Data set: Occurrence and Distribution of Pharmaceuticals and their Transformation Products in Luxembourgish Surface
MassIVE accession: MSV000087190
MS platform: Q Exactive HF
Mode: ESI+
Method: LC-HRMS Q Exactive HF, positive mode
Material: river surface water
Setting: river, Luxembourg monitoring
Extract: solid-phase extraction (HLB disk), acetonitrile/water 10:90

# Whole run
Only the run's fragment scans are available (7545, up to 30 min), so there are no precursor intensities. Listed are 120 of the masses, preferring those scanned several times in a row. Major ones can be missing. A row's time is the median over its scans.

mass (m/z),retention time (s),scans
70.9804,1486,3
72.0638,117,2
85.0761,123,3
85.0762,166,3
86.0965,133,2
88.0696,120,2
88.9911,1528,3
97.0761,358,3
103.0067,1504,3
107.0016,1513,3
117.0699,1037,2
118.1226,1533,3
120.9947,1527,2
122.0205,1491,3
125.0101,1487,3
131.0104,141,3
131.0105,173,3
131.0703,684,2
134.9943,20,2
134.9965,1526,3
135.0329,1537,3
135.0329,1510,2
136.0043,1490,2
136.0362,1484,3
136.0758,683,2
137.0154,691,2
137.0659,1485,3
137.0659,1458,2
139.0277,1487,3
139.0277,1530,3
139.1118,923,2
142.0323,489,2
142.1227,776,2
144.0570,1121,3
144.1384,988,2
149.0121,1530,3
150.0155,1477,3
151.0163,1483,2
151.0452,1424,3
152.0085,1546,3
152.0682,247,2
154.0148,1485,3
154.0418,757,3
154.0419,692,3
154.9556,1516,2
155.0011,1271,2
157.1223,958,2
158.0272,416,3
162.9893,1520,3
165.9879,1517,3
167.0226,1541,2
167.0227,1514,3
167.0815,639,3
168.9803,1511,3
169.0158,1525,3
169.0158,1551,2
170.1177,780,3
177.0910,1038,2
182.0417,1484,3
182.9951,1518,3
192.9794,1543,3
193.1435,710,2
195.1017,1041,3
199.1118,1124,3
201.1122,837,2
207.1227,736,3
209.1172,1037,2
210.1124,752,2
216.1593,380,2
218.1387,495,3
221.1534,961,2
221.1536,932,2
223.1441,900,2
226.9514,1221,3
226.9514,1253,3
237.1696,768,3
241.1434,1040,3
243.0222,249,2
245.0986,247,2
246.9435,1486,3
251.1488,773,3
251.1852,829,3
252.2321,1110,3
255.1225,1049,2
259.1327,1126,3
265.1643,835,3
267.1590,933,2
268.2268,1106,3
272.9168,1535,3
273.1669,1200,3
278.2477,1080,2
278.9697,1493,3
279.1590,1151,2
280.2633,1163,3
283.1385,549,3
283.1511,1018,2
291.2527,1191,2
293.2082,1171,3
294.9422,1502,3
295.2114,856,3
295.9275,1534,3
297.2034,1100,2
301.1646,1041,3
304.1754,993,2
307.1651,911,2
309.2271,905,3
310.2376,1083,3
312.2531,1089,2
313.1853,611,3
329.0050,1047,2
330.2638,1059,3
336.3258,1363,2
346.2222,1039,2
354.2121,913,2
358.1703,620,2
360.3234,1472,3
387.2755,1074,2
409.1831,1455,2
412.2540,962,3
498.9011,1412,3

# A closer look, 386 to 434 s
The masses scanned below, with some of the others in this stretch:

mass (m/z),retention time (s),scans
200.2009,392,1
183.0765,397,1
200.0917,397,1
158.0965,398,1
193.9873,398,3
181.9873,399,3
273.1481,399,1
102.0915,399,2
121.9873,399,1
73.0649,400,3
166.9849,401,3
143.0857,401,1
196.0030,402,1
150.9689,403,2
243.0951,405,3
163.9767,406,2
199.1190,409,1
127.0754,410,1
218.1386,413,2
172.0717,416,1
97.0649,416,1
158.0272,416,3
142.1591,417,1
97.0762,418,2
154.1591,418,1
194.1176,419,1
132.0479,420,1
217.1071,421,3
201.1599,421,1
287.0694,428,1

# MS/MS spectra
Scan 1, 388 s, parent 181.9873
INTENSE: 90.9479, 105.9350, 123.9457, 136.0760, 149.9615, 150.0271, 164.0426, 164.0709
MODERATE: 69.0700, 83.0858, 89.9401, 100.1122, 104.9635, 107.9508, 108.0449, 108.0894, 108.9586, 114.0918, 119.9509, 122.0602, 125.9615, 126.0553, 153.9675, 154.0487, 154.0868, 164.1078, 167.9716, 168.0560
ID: Reads as inorganic or metal-containing ion. Estimated probability 0.80.

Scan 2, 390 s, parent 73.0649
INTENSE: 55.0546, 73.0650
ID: C4H9O+; most likely C4H8O as [M+H]+. No structure assigned. Estimated probability 0.95. Class: Organooxygen compounds.
Chance of each structure for C4H8O [M+H]+:
Butanone, CCC(C)=O: 0.47
2-methylpropanal, CC(C)C=O: 0.11
none of these: 0.42
Peak formulas, by exact mass:
m/z 55.0546 C4H7+
m/z 73.0650 C4H9O+ precursor

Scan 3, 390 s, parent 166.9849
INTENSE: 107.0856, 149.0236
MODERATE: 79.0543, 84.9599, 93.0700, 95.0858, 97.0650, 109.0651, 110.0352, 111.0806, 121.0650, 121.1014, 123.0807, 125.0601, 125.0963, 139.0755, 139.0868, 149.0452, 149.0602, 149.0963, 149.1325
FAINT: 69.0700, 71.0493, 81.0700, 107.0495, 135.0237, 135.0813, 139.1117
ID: Not annotated.

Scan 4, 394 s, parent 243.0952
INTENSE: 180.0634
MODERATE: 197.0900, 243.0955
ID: [M+H]+ of C8H13F3N2O3; best candidate, uncertain: N(6)-trifluoroacetyl-lysine, NC(CCCCNC(=O)C(F)(F)F)C(=O)O. Estimated probability 0.64. Class: Carboxylic acids and derivatives.
Chance of each structure for C8H13F3N2O3 [M+H]+:
N(6)-trifluoroacetyl-lysine, NC(CCCCNC(=O)C(F)(F)F)C(=O)O: 0.64
none of these: 0.36
Peak formulas, by exact mass:
m/z 180.0634 C7H9F3NO+
m/z 197.0900 C7H12F3N2O+
m/z 243.0955 C8H14F3N2O3+ precursor

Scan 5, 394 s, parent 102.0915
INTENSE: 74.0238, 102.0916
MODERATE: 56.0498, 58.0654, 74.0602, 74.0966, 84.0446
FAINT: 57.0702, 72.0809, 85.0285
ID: Ion formula C5H12NO+; adduct and structure open. Estimated probability 1.00.
Peak formulas, by exact mass:
m/z 56.0498 C3H6N+
m/z 57.0702 C4H9+
m/z 58.0654 C3H8N+
m/z 72.0809 C4H10N+
m/z 74.0602 C3H8NO+
m/z 74.0966 C4H12N+
m/z 102.0916 C5H12NO+ precursor

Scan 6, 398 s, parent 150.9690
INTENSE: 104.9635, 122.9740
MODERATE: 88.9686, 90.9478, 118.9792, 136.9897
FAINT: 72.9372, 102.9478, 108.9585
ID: Reads as inorganic or metal-containing ion. Estimated probability 0.80.

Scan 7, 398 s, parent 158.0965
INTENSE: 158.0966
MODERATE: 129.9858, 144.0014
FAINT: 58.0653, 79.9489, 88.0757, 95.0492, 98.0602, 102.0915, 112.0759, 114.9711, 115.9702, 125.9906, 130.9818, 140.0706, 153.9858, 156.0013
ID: Unassigned.

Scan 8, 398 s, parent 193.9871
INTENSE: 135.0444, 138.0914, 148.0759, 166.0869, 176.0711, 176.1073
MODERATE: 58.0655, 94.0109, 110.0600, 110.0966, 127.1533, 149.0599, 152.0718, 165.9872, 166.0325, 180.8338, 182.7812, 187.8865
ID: Not annotated.

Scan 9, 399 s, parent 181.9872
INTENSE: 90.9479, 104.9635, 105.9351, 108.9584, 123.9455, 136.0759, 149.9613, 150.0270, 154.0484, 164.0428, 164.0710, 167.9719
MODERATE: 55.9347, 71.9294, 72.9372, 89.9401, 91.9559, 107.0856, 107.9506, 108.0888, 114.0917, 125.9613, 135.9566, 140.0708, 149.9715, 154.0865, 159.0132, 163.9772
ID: Reads as inorganic or metal-containing ion. Estimated probability 0.80.

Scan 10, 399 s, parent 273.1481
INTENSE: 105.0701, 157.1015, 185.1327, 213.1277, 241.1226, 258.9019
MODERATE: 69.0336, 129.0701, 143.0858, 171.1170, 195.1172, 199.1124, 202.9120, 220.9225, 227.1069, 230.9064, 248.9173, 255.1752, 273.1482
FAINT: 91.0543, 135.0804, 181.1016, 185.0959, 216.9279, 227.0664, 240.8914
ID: Best ion formula, uncertain: C17H21O3+. Estimated probability 0.80.
Peak formulas, by exact mass:
m/z 69.0336 C4H5O+
m/z 91.0543 C7H7+
m/z 105.0701 C8H9+
m/z 129.0701 C10H9+
m/z 135.0804 C9H11O+
m/z 143.0858 C11H11+
m/z 157.1015 C12H13+
m/z 171.1170 C13H15+
m/z 181.1016 C14H13+
m/z 185.0959 C13H13O+
m/z 185.1327 C14H17+
m/z 195.1172 C15H15+
m/z 199.1124 C14H15O+
m/z 213.1277 C15H17O+
m/z 227.1069 C15H15O2+
m/z 241.1226 C16H17O2+
m/z 273.1482 C17H21O3+ precursor

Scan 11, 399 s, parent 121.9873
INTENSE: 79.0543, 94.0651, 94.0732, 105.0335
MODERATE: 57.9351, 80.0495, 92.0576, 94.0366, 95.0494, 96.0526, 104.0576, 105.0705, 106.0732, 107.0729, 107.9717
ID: Unknown.

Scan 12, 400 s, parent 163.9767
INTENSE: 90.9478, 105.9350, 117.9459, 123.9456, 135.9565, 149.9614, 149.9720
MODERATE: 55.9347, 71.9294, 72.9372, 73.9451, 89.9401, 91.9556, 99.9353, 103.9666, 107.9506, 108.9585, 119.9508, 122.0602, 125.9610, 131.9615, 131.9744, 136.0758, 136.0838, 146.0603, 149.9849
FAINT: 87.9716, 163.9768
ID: Reads as inorganic or metal-containing ion. Estimated probability 0.80.

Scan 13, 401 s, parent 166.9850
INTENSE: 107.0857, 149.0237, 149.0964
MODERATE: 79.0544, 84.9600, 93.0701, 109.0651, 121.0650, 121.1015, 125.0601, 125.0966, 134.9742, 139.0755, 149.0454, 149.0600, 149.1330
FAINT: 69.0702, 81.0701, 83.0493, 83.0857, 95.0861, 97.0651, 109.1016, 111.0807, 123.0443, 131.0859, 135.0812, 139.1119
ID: No confident match or formula.

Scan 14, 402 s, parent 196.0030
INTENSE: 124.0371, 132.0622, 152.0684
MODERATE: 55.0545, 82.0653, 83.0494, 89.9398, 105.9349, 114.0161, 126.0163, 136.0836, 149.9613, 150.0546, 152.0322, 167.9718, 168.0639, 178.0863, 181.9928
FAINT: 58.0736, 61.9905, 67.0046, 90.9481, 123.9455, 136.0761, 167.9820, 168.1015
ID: Reads as inorganic or metal-containing ion. A better scan would help confirm this. Estimated probability 0.78.

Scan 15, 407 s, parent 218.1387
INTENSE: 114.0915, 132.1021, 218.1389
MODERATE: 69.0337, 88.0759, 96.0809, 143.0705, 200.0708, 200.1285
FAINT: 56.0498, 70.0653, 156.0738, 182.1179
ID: Ion formula C10H20NO4+; adduct and structure open. Estimated probability 1.00.
Peak formulas, by exact mass:
m/z 56.0498 C3H6N+
m/z 69.0337 C4H5O+
m/z 70.0653 C4H8N+
m/z 88.0759 C4H10NO+
m/z 96.0809 C6H10N+
m/z 114.0915 C6H12NO+
m/z 132.1021 C6H14NO2+
m/z 143.0705 C7H11O3+
m/z 182.1179 C10H16NO2+
m/z 200.1285 C10H18NO3+
m/z 218.1389 C10H20NO4+ precursor

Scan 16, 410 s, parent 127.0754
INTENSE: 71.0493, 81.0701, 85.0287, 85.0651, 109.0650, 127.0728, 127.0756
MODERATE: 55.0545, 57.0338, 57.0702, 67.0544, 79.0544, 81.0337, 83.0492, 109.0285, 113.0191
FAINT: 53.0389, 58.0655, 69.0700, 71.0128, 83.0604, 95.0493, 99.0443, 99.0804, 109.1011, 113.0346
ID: Ion formula C7H11O2+; adduct and structure open. Estimated probability 1.00.
Peak formulas, by exact mass:
m/z 53.0389 C4H5+
m/z 55.0545 C4H7+
m/z 57.0338 C3H5O+
m/z 57.0702 C4H9+
m/z 67.0544 C5H7+
m/z 69.0700 C5H9+
m/z 71.0128 C3H3O2+
m/z 71.0493 C4H7O+
m/z 79.0544 C6H7+
m/z 81.0337 C5H5O+
m/z 81.0701 C6H9+
m/z 83.0492 C5H7O+
m/z 85.0287 C4H5O2+
m/z 85.0651 C5H9O+
m/z 95.0493 C6H7O+
m/z 99.0443 C5H7O2+
m/z 99.0804 C6H11O+
m/z 109.0650 C7H9O+
m/z 127.0756 C7H11O2+ precursor

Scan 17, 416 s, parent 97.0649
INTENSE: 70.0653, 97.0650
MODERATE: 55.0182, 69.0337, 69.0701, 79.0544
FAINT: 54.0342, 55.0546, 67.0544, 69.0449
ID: Losses from the precursor: H2O to 79.0544, CO to 69.0701, C2H4 to 69.0337, C3H6 to 55.0182. Fragments with one fitting formula: 79.0544 C6H7+, 69.0701 C5H9+, 69.0449 C3H5N2+, 69.0337 C4H5O+, 67.0544 C5H7+, 55.0546 C4H7+, 55.0182 C3H3O+.

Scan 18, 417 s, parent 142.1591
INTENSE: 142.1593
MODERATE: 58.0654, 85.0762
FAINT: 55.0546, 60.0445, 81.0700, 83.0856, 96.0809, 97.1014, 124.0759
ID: Ion formula C9H20N+; adduct and structure open. Estimated probability 0.99.
Peak formulas, by exact mass:
m/z 55.0546 C4H7+
m/z 58.0654 C3H8N+
m/z 83.0856 C6H11+
m/z 97.1014 C7H13+
m/z 142.1593 C9H20N+ precursor

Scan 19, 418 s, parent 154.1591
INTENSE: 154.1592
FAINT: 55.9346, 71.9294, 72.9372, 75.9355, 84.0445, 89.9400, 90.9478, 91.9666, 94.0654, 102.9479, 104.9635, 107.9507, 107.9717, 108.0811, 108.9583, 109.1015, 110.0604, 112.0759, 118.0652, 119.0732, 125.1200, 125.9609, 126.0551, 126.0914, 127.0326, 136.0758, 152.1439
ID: Best ion formula, uncertain: C10H20N+.

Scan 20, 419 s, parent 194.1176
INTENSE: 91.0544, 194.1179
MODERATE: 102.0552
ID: Ion formula C11H16NO2+; adduct and structure open. Estimated probability 0.99.
Peak formulas, by exact mass:
m/z 91.0544 C7H7+
m/z 102.0552 C4H8NO2+
m/z 194.1179 C11H16NO2+ precursor

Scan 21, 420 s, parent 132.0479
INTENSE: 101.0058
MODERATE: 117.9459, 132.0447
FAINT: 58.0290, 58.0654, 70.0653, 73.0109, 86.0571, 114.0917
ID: Ion formula C5H10NOS+; adduct and structure open. Estimated probability 1.00.
Peak formulas, by exact mass:
m/z 58.0290 C2H4NO+
m/z 58.0654 C3H8N+
m/z 70.0653 C4H8N+
m/z 73.0109 C3H5S+
m/z 101.0058 C4H5OS+

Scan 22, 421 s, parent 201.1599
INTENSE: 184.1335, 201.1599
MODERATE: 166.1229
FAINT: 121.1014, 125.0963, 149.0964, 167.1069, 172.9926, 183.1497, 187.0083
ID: Ion formula C10H21N2O2+; adduct and structure open. Estimated probability 0.99.
Peak formulas, by exact mass:
m/z 121.1014 C9H13+
m/z 125.0963 C8H13O+
m/z 166.1229 C10H16NO+
m/z 183.1497 C10H19N2O+
m/z 184.1335 C10H18NO2+
m/z 201.1599 C10H21N2O2+ precursor

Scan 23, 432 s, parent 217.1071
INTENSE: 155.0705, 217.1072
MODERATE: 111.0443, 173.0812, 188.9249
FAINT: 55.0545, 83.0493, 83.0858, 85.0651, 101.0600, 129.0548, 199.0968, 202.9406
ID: Ion formula C10H17O5+; adduct and structure open. Estimated probability 0.95.
Peak formulas, by exact mass:
m/z 55.0545 C4H7+
m/z 83.0493 C5H7O+
m/z 83.0858 C6H11+
m/z 85.0651 C5H9O+
m/z 101.0600 C5H9O2+
m/z 111.0443 C6H7O2+
m/z 129.0548 C6H9O3+
m/z 155.0705 C8H11O3+
m/z 173.0812 C8H13O4+
m/z 199.0968 C10H15O4+
m/z 217.1072 C10H17O5+ precursor

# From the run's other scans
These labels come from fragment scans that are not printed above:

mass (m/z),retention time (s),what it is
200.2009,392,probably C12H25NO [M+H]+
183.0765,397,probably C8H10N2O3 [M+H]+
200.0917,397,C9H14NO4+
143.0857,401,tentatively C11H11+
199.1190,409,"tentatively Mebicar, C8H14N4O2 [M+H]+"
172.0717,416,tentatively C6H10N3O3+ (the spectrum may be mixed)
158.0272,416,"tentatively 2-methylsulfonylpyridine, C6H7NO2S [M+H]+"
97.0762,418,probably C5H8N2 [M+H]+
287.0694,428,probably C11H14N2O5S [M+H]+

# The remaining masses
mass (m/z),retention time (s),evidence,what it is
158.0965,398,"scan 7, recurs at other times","not assigned (perhaps background, or a peak's tail)"
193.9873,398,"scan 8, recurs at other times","not assigned (perhaps background, or a peak's tail)"
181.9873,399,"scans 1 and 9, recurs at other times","probably an inorganic or metal-containing ion (perhaps background, or a peak's tail)"
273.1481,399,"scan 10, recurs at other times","tentatively C17H21O3+ (perhaps background, or a peak's tail)"
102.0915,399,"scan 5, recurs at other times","C5H12NO+ (perhaps background, or a peak's tail)"
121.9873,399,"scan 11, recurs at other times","not assigned (perhaps background, or a peak's tail)"
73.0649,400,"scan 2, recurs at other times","probably C4H8O [M+H]+ (perhaps background, or a peak's tail)"
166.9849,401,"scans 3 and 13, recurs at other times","not assigned (perhaps background, or a peak's tail)"
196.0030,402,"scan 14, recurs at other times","probably an inorganic or metal-containing ion (perhaps background, or a peak's tail)"
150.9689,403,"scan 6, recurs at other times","probably an inorganic or metal-containing ion (perhaps background, or a peak's tail)"
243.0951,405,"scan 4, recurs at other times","tentatively N(6)-trifluoroacetyl-lysine, C8H13F3N2O3 [M+H]+ (perhaps background, or a peak's tail)"
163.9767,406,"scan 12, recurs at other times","probably an inorganic or metal-containing ion (perhaps background, or a peak's tail)"
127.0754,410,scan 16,C7H11O2+
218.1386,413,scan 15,C10H20NO4+
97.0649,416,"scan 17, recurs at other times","not assigned (perhaps background, or a peak's tail)"
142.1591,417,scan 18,C9H20N+
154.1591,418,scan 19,tentatively C10H20N+
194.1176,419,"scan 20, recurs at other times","C11H16NO2+ (perhaps background, or a peak's tail)"
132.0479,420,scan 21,C5H10NOS+
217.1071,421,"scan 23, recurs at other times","C10H17O5+ (perhaps background, or a peak's tail)"
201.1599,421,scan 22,C10H21N2O2+